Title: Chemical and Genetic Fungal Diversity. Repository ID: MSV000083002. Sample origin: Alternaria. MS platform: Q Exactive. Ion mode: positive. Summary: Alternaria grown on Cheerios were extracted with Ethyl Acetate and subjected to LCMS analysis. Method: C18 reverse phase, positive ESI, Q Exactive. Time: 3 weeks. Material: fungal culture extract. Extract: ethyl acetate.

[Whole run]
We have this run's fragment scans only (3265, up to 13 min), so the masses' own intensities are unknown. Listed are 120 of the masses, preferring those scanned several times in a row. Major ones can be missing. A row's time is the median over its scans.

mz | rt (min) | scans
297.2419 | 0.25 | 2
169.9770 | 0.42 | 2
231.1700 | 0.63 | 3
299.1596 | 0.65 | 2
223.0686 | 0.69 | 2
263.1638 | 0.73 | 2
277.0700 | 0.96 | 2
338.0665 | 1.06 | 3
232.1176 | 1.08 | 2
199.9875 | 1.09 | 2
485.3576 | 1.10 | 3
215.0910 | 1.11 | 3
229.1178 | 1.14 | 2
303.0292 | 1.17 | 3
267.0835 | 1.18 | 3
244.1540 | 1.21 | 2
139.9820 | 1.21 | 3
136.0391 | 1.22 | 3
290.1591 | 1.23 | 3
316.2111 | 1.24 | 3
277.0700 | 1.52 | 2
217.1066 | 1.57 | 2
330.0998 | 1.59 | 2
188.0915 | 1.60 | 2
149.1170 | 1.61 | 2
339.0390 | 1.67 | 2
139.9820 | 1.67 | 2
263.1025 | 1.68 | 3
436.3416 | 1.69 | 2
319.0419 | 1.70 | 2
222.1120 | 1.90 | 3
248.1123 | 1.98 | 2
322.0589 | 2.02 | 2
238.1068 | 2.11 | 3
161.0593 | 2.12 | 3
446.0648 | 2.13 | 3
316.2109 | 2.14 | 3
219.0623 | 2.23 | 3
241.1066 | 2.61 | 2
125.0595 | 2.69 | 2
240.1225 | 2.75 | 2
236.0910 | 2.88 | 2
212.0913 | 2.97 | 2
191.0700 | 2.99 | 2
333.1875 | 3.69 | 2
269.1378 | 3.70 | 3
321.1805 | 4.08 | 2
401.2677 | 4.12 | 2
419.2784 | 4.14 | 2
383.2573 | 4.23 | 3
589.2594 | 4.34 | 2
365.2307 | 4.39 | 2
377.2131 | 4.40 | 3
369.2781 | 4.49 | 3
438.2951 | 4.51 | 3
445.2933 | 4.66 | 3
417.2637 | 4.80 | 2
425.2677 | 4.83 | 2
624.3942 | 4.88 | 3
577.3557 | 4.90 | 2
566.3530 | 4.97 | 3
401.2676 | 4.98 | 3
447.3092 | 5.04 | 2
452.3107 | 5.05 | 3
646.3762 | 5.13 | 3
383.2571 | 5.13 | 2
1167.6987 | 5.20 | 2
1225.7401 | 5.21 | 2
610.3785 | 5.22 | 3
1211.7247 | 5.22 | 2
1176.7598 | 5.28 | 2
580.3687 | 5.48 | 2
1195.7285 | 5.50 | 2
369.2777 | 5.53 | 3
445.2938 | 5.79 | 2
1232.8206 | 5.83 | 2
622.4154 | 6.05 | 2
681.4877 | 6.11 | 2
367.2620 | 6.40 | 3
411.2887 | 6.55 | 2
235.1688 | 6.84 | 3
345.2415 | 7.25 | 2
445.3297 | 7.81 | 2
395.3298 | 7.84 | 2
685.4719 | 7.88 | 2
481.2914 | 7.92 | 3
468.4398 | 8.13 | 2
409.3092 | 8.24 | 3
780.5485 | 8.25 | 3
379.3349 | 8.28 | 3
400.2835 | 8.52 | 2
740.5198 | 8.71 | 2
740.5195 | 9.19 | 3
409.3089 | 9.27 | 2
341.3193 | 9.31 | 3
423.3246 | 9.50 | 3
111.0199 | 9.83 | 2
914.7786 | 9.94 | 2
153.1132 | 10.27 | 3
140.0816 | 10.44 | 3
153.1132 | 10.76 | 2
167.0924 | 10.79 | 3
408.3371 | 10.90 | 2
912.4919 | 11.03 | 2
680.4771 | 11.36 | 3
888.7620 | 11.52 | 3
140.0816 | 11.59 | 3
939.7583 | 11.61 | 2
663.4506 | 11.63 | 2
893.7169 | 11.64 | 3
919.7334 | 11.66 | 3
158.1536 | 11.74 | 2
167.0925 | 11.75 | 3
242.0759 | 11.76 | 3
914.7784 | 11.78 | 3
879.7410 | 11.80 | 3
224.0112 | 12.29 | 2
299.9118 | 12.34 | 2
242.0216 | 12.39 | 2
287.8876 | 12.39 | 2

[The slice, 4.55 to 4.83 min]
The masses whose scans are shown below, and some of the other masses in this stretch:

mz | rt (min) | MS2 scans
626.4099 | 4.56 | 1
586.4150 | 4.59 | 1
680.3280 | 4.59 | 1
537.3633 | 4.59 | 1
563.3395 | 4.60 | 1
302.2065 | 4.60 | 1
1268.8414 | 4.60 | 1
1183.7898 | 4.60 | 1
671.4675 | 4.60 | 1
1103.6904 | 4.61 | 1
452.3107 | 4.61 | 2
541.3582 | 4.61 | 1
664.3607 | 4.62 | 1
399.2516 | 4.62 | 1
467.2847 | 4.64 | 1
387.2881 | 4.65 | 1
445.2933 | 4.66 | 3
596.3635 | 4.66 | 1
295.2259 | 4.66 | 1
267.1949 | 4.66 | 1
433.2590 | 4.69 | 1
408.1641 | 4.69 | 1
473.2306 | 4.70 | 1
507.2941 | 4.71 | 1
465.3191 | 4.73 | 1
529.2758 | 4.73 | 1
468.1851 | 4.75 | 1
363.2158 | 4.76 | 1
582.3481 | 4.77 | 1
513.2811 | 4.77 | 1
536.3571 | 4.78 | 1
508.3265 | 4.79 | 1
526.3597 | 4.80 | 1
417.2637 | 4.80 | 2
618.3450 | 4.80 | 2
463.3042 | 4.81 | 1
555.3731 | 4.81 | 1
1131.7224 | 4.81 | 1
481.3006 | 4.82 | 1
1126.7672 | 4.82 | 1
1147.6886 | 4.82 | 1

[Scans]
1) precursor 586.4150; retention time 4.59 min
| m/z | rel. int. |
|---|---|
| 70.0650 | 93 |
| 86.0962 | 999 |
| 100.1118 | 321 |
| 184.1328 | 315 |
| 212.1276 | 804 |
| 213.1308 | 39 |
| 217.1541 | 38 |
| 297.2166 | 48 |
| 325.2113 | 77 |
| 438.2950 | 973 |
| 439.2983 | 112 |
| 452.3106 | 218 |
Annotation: C29H56N5O7+; most likely C29H52N4O7 as [M+NH4]+. No structure assigned. Confidence 0.91.
Peak formulas, by exact mass:
- 70.0650: C4H8N+
- 86.0962: C5H12N+
- 100.1118: C6H14N+
- 184.1328: C10H18NO2+
- 212.1276: C11H18NO3+
- 297.2166: C16H29N2O3+
- 325.2113: C17H29N2O4+
- 438.2950: C23H40N3O5+
- 452.3106: C24H42N3O5+

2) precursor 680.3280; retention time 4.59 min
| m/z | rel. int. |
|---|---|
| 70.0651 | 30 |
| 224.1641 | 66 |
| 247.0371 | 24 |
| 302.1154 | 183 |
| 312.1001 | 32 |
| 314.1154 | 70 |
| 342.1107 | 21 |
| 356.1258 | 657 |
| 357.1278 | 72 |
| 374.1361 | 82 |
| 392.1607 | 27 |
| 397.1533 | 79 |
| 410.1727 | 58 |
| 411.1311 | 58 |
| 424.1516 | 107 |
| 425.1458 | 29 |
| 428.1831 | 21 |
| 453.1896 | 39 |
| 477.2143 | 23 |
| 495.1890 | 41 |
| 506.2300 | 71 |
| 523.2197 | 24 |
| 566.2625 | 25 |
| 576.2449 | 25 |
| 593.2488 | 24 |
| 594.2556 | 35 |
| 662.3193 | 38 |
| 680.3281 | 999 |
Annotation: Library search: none. No formula scored well.

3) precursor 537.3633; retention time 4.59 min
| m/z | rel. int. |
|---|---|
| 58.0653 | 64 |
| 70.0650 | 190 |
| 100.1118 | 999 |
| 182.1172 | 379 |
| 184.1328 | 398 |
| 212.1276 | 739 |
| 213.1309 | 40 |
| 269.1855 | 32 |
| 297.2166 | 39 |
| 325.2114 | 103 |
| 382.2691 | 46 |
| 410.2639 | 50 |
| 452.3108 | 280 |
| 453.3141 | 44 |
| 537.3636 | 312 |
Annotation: C28H49N4O6+; most likely C28H48N4O6 as [M+H]+. No structure assigned. Confidence 0.93. Class: Peptidomimetics.
Peak formulas, by exact mass:
- 58.0653: C3H8N+
- 70.0650: C4H8N+
- 100.1118: C6H14N+
- 182.1172: C10H16NO2+
- 184.1328: C10H18NO2+
- 212.1276: C11H18NO3+
- 325.2114: C17H29N2O4+
- 382.2691: C20H36N3O4+
- 410.2639: C21H36N3O5+
- 452.3108: C24H42N3O5+
- 537.3636: precursor

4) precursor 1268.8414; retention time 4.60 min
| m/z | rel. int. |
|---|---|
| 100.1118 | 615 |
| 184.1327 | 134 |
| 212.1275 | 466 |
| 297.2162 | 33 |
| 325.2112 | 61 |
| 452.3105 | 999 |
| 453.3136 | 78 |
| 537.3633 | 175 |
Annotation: C62H114N11O16+; most likely C31H55N5O8 as [2M+NH4]+. No structure assigned. Another ion of the same compound would help confirm this. Confidence 0.88.
Peak formulas, by exact mass:
- 100.1118: C6H14N+
- 184.1327: C10H18NO2+
- 212.1275: C11H18NO3+
- 325.2112: C17H29N2O4+

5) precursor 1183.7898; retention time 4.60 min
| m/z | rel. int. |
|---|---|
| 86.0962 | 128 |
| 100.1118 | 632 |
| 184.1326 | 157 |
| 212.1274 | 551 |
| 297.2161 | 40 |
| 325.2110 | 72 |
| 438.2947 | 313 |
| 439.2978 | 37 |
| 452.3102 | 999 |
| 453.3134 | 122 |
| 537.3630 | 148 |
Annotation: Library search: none. No formula scored well. Low-mass fragments fit 100.1118 C6H14N+, 86.0962 C5H12N+.

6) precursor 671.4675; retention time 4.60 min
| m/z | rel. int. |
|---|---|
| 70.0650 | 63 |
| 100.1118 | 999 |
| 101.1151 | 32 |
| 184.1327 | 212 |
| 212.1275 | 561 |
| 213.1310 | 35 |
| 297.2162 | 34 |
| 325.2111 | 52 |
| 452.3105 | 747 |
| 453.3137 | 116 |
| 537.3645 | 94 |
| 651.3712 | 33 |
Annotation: C33H63N6O8+; most likely C33H59N5O8 as [M+NH4]+. No structure assigned. Confidence 0.92.
Peak formulas, by exact mass:
- 70.0650: C4H8N+
- 100.1118: C6H14N+
- 184.1327: C10H18NO2+
- 212.1275: C11H18NO3+
- 325.2111: C17H29N2O4+
- 452.3105: C24H42N3O5+
- 537.3645: C28H49N4O6+

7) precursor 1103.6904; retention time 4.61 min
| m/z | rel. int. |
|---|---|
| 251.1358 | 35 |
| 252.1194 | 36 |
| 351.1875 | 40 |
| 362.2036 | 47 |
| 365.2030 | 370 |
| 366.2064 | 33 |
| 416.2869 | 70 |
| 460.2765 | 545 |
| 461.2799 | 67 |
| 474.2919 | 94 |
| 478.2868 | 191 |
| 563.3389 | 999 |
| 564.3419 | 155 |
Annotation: Tentative composition C54H96N8NaO14+. Some main peaks are unassigned, so the spectrum may be mixed.

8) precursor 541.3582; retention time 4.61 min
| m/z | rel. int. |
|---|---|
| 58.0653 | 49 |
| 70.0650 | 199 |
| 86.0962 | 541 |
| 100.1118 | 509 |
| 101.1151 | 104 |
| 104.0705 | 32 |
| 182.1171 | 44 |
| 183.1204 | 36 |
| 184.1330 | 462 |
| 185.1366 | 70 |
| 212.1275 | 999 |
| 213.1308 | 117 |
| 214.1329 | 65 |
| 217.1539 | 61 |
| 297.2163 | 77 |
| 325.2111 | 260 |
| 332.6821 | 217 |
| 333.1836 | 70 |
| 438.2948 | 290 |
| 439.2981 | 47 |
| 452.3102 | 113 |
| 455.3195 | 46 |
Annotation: C27H49N4O7+; most likely C27H48N4O7 as [M+H]+. No structure assigned. Confidence 0.97. Class: Carboxylic acids and derivatives.
Peak formulas, by exact mass:
- 58.0653: C3H8N+
- 70.0650: C4H8N+
- 86.0962: C5H12N+
- 100.1118: C6H14N+
- 182.1171: C10H16NO2+
- 184.1330: C10H18NO2+
- 212.1275: C11H18NO3+
- 217.1539: C10H21N2O3+
- 297.2163: C16H29N2O3+
- 325.2111: C17H29N2O4+
- 438.2948: C23H40N3O5+
- 452.3102: C24H42N3O5+

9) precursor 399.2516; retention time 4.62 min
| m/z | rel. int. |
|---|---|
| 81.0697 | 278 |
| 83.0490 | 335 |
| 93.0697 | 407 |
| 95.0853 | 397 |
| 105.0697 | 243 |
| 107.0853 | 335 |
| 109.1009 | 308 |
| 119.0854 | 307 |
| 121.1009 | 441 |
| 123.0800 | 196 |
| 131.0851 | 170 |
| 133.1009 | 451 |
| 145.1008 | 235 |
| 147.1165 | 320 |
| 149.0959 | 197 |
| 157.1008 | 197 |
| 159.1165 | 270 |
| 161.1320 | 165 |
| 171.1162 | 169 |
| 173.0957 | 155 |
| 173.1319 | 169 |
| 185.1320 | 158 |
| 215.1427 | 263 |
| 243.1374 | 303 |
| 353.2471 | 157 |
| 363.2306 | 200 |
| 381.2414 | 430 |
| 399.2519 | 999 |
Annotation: The ion is C25H35O4+. Confidence 1.00.
Peak formulas, by exact mass:
- 81.0697: C6H9+
- 83.0490: C5H7O+
- 93.0697: C7H9+
- 95.0853: C7H11+
- 105.0697: C8H9+
- 107.0853: C8H11+
- 109.1009: C8H13+
- 119.0854: C9H11+
- 121.1009: C9H13+
- 123.0800: C8H11O+
- 131.0851: C10H11+
- 133.1009: C10H13+
- 145.1008: C11H13+
- 147.1165: C11H15+
- 149.0959: C10H13O+
- 157.1008: C12H13+
- 159.1165: C12H15+
- 161.1320: C12H17+
- 171.1162: C13H15+
- 173.0957: C12H13O+
- 173.1319: C13H17+
- 185.1320: C14H17+
- 215.1427: C15H19O+
- 243.1374: C16H19O2+
- 353.2471: C24H33O2+
- 363.2306: C25H31O2+
- 381.2414: C25H33O3+
- 399.2519: precursor

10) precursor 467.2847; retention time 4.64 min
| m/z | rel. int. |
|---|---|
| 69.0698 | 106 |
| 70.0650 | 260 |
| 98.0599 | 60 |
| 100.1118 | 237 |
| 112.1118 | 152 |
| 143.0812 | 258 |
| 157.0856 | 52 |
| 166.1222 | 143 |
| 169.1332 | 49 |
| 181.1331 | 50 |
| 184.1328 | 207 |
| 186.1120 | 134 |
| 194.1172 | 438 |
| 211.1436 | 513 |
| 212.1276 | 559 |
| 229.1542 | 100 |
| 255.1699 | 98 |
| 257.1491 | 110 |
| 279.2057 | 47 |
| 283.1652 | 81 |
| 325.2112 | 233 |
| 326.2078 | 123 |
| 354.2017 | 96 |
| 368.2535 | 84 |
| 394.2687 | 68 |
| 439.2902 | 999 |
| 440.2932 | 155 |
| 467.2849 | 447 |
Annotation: C23H39N4O6+; most likely C23H38N4O6 as [M+H]+. No structure assigned. Confidence 0.99. Class: Peptidomimetics.
Peak formulas, by exact mass:
- 69.0698: C5H9+
- 70.0650: C4H8N+
- 98.0599: C5H8NO+
- 100.1118: C6H14N+
- 112.1118: C7H14N+
- 143.0812: C6H11N2O2+
- 157.0856: C8H13O3+
- 166.1222: C10H16NO+
- 169.1332: C9H17N2O+
- 181.1331: C10H17N2O+
- 184.1328: C10H18NO2+
- 186.1120: C9H16NO3+
- 194.1172: C11H16NO2+
- 211.1436: C11H19N2O2+
- 212.1276: C11H18NO3+
- 229.1542: C11H21N2O3+
- 255.1699: C13H23N2O3+
- 257.1491: C12H21N2O4+
- 279.2057: C16H27N2O2+
- 283.1652: C14H23N2O4+
- 325.2112: C17H29N2O4+
- 326.2078: C16H28N3O4+
- 354.2017: C17H28N3O5+
- 368.2535: C19H34N3O4+
- 394.2687: C21H36N3O4+
- 439.2902: C22H39N4O5+
- 467.2849: precursor

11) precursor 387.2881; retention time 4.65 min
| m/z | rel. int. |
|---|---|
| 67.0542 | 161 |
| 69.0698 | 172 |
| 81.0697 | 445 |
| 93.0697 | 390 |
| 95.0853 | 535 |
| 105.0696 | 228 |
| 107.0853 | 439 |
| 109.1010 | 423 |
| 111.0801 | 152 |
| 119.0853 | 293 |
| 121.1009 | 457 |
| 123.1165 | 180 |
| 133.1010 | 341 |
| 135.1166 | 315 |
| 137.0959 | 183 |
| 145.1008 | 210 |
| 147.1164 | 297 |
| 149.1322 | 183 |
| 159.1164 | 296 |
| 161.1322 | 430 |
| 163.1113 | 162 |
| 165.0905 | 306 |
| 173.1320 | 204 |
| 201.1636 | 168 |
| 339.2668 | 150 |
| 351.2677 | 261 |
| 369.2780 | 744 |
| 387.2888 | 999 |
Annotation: The ion is C25H39O3+. Confidence 1.00. Class: Prenol lipids.
Peak formulas, by exact mass:
- 67.0542: C5H7+
- 69.0698: C5H9+
- 81.0697: C6H9+
- 93.0697: C7H9+
- 95.0853: C7H11+
- 105.0696: C8H9+
- 107.0853: C8H11+
- 109.1010: C8H13+
- 111.0801: C7H11O+
- 119.0853: C9H11+
- 121.1009: C9H13+
- 123.1165: C9H15+
- 133.1010: C10H13+
- 135.1166: C10H15+
- 137.0959: C9H13O+
- 145.1008: C11H13+
- 147.1164: C11H15+
- 149.1322: C11H17+
- 159.1164: C12H15+
- 161.1322: C12H17+
- 163.1113: C11H15O+
- 165.0905: C10H13O2+
- 173.1320: C13H17+
- 201.1636: C15H21+
- 339.2668: C24H35O+
- 351.2677: C25H35O+
- 369.2780: C25H37O2+
- 387.2888: precursor

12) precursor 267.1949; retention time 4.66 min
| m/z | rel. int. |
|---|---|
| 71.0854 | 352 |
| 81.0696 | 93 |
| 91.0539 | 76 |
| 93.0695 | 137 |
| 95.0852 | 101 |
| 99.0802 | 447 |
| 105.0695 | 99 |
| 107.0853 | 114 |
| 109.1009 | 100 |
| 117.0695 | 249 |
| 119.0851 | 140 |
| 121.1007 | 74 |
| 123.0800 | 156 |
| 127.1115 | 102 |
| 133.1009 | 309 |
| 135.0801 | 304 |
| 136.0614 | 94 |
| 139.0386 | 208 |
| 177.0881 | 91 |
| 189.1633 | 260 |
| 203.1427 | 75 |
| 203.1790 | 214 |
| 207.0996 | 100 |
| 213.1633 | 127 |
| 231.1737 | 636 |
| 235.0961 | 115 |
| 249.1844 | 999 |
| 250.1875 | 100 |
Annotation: C16H27O3+; most likely C16H26O3 as [M+H]+. No structure assigned. Confidence 0.80.
Peak formulas, by exact mass:
- 71.0854: C5H11+
- 81.0696: C6H9+
- 91.0539: C7H7+
- 93.0695: C7H9+
- 95.0852: C7H11+
- 99.0802: C6H11O+
- 105.0695: C8H9+
- 107.0853: C8H11+
- 109.1009: C8H13+
- 117.0695: C9H9+
- 119.0851: C9H11+
- 121.1007: C9H13+
- 123.0800: C8H11O+
- 127.1115: C8H15O+
- 133.1009: C10H13+
- 135.0801: C9H11O+
- 139.0386: C7H7O3+
- 189.1633: C14H21+
- 203.1427: C14H19O+
- 203.1790: C15H23+
- 213.1633: C16H21+
- 231.1737: C16H23O+
- 249.1844: C16H25O2+

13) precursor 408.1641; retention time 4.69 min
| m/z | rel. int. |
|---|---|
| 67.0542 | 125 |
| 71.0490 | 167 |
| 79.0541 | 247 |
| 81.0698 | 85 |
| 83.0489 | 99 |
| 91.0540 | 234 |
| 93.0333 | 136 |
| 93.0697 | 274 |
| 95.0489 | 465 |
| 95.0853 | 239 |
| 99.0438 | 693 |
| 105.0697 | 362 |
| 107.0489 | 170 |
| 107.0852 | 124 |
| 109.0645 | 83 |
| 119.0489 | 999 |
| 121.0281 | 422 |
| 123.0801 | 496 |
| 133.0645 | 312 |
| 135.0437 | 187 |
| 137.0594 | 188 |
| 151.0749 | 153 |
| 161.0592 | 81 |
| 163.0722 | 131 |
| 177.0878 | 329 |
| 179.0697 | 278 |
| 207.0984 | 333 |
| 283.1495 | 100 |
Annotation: C20H26NO8+; most likely C20H22O8 as [M+NH4]+. No structure assigned. Confidence 0.97.
Peak formulas, by exact mass:
- 67.0542: C5H7+
- 71.0490: C4H7O+
- 79.0541: C6H7+
- 81.0698: C6H9+
- 83.0489: C5H7O+
- 91.0540: C7H7+
- 93.0333: C6H5O+
- 93.0697: C7H9+
- 95.0489: C6H7O+
- 95.0853: C7H11+
- 99.0438: C5H7O2+
- 105.0697: C8H9+
- 107.0489: C7H7O+
- 107.0852: C8H11+
- 109.0645: C7H9O+
- 119.0489: C8H7O+
- 121.0281: C7H5O2+
- 123.0801: C8H11O+
- 133.0645: C9H9O+
- 135.0437: C8H7O2+
- 137.0594: C8H9O2+
- 151.0749: C9H11O2+
- 161.0592: C10H9O2+
- 179.0697: C10H11O3+

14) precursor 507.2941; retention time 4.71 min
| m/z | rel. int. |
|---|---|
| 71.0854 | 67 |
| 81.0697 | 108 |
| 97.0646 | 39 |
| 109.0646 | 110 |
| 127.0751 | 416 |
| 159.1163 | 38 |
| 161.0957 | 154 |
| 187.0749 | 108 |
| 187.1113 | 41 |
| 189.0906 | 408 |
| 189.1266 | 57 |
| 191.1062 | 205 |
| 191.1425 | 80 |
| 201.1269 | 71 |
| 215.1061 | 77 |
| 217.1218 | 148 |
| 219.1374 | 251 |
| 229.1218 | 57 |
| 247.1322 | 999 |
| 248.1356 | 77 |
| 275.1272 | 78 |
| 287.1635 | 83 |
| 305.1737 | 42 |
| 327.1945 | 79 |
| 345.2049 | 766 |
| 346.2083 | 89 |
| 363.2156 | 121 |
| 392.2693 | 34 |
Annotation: The ion is C28H43O8+. Confidence 0.94.
Peak formulas, by exact mass:
- 71.0854: C5H11+
- 81.0697: C6H9+
- 109.0646: C7H9O+
- 127.0751: C7H11O2+
- 161.0957: C11H13O+
- 187.0749: C12H11O2+
- 187.1113: C13H15O+
- 189.0906: C12H13O2+
- 189.1266: C13H17O+
- 191.1062: C12H15O2+
- 191.1425: C13H19O+
- 201.1269: C14H17O+
- 215.1061: C14H15O2+
- 217.1218: C14H17O2+
- 219.1374: C14H19O2+
- 229.1218: C15H17O2+
- 247.1322: C15H19O3+
- 275.1272: C16H19O4+
- 287.1635: C18H23O3+
- 305.1737: C18H25O4+
- 327.1945: C21H27O3+
- 345.2049: C21H29O4+
- 363.2156: C21H31O5+

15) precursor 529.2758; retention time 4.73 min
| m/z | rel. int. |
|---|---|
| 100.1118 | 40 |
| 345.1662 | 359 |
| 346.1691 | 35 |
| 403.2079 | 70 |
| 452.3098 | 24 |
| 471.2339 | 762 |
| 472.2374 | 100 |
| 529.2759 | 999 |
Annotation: C28H42NaO8+; most likely C28H42O8 as [M+Na]+. No structure assigned. Confidence 0.78.
Peak formulas, by exact mass:
- 345.1662: C18H26NaO5+
- 403.2079: C21H32NaO6+
- 471.2339: C25H36NaO7+
- 529.2759: precursor

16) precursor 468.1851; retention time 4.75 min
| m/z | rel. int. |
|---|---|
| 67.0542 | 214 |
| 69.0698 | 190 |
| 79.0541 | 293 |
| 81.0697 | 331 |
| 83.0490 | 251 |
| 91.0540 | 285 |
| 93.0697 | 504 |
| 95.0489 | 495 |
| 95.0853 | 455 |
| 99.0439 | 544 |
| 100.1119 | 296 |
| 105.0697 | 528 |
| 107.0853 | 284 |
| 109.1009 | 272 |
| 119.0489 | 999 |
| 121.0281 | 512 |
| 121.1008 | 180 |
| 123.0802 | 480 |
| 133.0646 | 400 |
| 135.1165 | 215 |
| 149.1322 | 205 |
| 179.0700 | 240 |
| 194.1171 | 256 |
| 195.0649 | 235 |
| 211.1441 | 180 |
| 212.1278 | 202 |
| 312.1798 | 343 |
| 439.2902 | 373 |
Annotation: The ion is C22H30NO10+. Confidence 0.96.
Peak formulas, by exact mass:
- 67.0542: C5H7+
- 69.0698: C5H9+
- 79.0541: C6H7+
- 81.0697: C6H9+
- 83.0490: C5H7O+
- 91.0540: C7H7+
- 93.0697: C7H9+
- 95.0489: C6H7O+
- 95.0853: C7H11+
- 99.0439: C5H7O2+
- 105.0697: C8H9+
- 107.0853: C8H11+
- 109.1009: C8H13+
- 119.0489: C8H7O+
- 121.0281: C7H5O2+
- 121.1008: C9H13+
- 123.0802: C8H11O+
- 133.0646: C9H9O+
- 135.1165: C10H15+
- 149.1322: C11H17+
- 179.0700: C10H11O3+
- 194.1171: C11H16NO2+
- 195.0649: C10H11O4+
- 212.1278: C11H18NO3+
- 312.1798: C16H26NO5+

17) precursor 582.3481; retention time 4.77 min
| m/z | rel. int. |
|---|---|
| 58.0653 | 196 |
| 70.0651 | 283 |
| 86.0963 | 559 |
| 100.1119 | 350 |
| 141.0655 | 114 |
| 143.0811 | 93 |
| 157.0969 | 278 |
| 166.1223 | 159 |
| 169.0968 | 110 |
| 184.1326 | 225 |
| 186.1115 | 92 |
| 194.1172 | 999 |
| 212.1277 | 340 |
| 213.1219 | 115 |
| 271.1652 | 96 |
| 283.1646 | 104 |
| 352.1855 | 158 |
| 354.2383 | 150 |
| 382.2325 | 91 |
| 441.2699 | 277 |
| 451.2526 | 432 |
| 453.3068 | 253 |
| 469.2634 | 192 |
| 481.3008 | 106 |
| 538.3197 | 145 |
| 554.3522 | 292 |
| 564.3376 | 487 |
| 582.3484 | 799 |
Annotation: C28H48N5O8+; most likely C28H47N5O8 as [M+H]+. No structure assigned. Confidence 0.99. Class: Peptidomimetics.
Peak formulas, by exact mass:
- 58.0653: C3H8N+
- 70.0651: C4H8N+
- 86.0963: C5H12N+
- 100.1119: C6H14N+
- 141.0655: C6H9N2O2+
- 143.0811: C6H11N2O2+
- 157.0969: C7H13N2O2+
- 166.1223: C10H16NO+
- 169.0968: C8H13N2O2+
- 184.1326: C10H18NO2+
- 186.1115: C9H16NO3+
- 194.1172: C11H16NO2+
- 212.1277: C11H18NO3+
- 213.1219: C8H15N5O2+•
- 271.1652: C13H23N2O4+
- 283.1646: C14H23N2O4+
- 352.1855: C17H26N3O5+
- 354.2383: C18H32N3O4+
- 382.2325: C19H32N3O5+
- 441.2699: C21H37N4O6+
- 451.2526: C22H35N4O6+
- 453.3068: C23H41N4O5+
- 469.2634: C22H37N4O7+
- 481.3008: C24H41N4O6+
- 554.3522: C27H48N5O7+
- 564.3376: C28H46N5O7+
- 582.3484: precursor

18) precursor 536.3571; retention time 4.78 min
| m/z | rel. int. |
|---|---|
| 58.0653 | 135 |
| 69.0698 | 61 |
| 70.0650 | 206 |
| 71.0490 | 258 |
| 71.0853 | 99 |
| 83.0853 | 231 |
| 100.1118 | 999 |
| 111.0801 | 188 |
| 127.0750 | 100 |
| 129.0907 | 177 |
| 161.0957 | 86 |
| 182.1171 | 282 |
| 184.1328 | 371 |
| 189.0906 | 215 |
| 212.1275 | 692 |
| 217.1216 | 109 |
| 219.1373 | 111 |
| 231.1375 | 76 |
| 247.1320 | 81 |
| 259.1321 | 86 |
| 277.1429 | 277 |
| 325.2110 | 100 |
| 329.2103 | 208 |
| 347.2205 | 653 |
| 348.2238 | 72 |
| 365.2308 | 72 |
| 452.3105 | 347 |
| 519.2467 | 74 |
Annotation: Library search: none. Ranked ion formulas (unconfirmed): C30H50NO7+ 0.87. Under C30H50NO7+: fragments: 365.2308 C21H33O5+, 347.2205 C21H31O4+, 329.2103 C21H29O3+, 277.1429 C16H21O4+, 259.1321 C16H19O3+, 247.1320 C15H19O3+, 231.1375 C15H19O2+, 219.1373 C14H19O2+, 217.1216 C14H17O2+, 212.1275 C11H18NO3+, 189.0906 C12H13O2+, 184.1328 C10H18NO2+, 182.1171 C10H16NO2+, 161.0957 C11H13O+, 129.0907 C7H13O2+, 127.0750 C7H11O2+, 111.0801 C7H11O+, 100.1118 C6H14N+, 83.0853 C6H11+, 71.0853 C5H11+, 71.0490 C4H7O+, 70.0650 C4H8N+, 69.0698 C5H9+, 58.0653 C3H8N+.

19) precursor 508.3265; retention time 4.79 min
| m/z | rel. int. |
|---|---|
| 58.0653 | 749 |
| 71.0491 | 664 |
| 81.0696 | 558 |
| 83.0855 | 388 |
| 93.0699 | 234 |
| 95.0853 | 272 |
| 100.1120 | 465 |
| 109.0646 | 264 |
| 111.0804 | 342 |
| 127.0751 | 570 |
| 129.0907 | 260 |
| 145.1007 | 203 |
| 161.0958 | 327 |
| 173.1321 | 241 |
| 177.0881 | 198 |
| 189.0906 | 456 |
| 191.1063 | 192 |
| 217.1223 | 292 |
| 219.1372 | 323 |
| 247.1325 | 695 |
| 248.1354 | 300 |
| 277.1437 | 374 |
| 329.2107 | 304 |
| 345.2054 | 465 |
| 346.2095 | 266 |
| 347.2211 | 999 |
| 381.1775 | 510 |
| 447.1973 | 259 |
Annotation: Tentative composition C28H46NO7+. Confidence 0.88.
Peak formulas, by exact mass:
- 71.0491: C4H7O+
- 81.0696: C6H9+
- 83.0855: C6H11+
- 93.0699: C7H9+
- 95.0853: C7H11+
- 109.0646: C7H9O+
- 111.0804: C7H11O+
- 127.0751: C7H11O2+
- 129.0907: C7H13O2+
- 145.1007: C11H13+
- 161.0958: C11H13O+
- 173.1321: C13H17+
- 189.0906: C12H13O2+
- 191.1063: C12H15O2+
- 217.1223: C14H17O2+
- 219.1372: C14H19O2+
- 247.1325: C15H19O3+
- 277.1437: C16H21O4+
- 329.2107: C21H29O3+
- 345.2054: C21H29O4+
- 347.2211: C21H31O4+
- 381.1775: C19H27NO7+•

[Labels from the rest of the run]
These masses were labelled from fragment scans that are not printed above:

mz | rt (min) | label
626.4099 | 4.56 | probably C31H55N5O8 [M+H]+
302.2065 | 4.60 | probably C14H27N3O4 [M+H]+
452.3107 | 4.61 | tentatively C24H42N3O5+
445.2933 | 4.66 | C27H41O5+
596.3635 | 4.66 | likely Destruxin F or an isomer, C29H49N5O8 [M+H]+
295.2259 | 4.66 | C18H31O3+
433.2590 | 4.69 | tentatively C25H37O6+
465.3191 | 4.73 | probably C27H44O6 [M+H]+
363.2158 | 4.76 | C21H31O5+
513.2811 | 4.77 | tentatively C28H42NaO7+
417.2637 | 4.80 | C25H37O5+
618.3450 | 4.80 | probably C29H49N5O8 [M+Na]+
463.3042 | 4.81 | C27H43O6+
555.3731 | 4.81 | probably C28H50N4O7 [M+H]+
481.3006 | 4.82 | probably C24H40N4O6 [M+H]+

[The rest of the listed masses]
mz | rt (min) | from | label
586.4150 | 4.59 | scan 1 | probably C29H52N4O7 [M+NH4]+
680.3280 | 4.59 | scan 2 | not assigned
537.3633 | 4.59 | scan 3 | probably C28H48N4O6 [M+H]+
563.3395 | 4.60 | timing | probably [M+Na]+ of the molecule that gives 541.3582 (C27H48N4O7)
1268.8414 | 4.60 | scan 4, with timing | probably [2M+NH4]+ of the molecule that gives 626.4099 (C31H55N5O8)
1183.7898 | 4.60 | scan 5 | not assigned
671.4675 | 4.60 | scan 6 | probably C33H59N5O8 [M+NH4]+
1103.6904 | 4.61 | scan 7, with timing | probably [2M+Na]+ of the molecule that gives 541.3582 (C27H48N4O7)
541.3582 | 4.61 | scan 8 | probably C27H48N4O7 [M+H]+
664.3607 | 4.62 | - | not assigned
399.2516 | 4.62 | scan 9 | C25H35O4+
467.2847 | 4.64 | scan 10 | probably C23H38N4O6 [M+H]+
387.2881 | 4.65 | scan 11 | C25H39O3+
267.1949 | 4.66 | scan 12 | probably C16H26O3 [M+H]+
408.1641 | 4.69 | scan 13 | probably C20H22O8 [M+NH4]+
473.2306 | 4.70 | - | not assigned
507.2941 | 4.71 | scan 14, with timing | probably [M+H]+ of the molecule that gives 529.2758 (C28H42O8)
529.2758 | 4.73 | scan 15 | probably C28H42O8 [M+Na]+
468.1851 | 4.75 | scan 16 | C22H30NO10+
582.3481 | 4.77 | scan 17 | probably C28H47N5O8 [M+H]+
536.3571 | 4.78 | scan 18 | not assigned
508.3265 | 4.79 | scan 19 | tentatively C28H46NO7+
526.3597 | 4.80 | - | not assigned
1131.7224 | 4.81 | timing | probably [2M+Na]+ of the molecule that gives 555.3731 (C28H50N4O7)
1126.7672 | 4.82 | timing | probably [2M+NH4]+ of the molecule that gives 555.3731 (C28H50N4O7)
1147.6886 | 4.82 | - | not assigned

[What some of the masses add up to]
- At 4.56 min, 2 masses probably come from one molecule, C31H55N5O8: 626.4099 [M+H]+ and 1268.8414 [2M+NH4]+.
- At 4.61 min, 3 masses probably come from one molecule, C27H48N4O7: 541.3582 [M+H]+, 563.3395 [M+Na]+ and 1103.6904 [2M+Na]+.
- At 4.73 min, 2 masses probably come from one molecule, C28H42O8: 529.2758 [M+Na]+ and 507.2941 [M+H]+.
- At 4.81 min, 3 masses probably come from one molecule, C28H50N4O7: 555.3731 [M+H]+, 1131.7224 [2M+Na]+ and 1126.7672 [2M+NH4]+.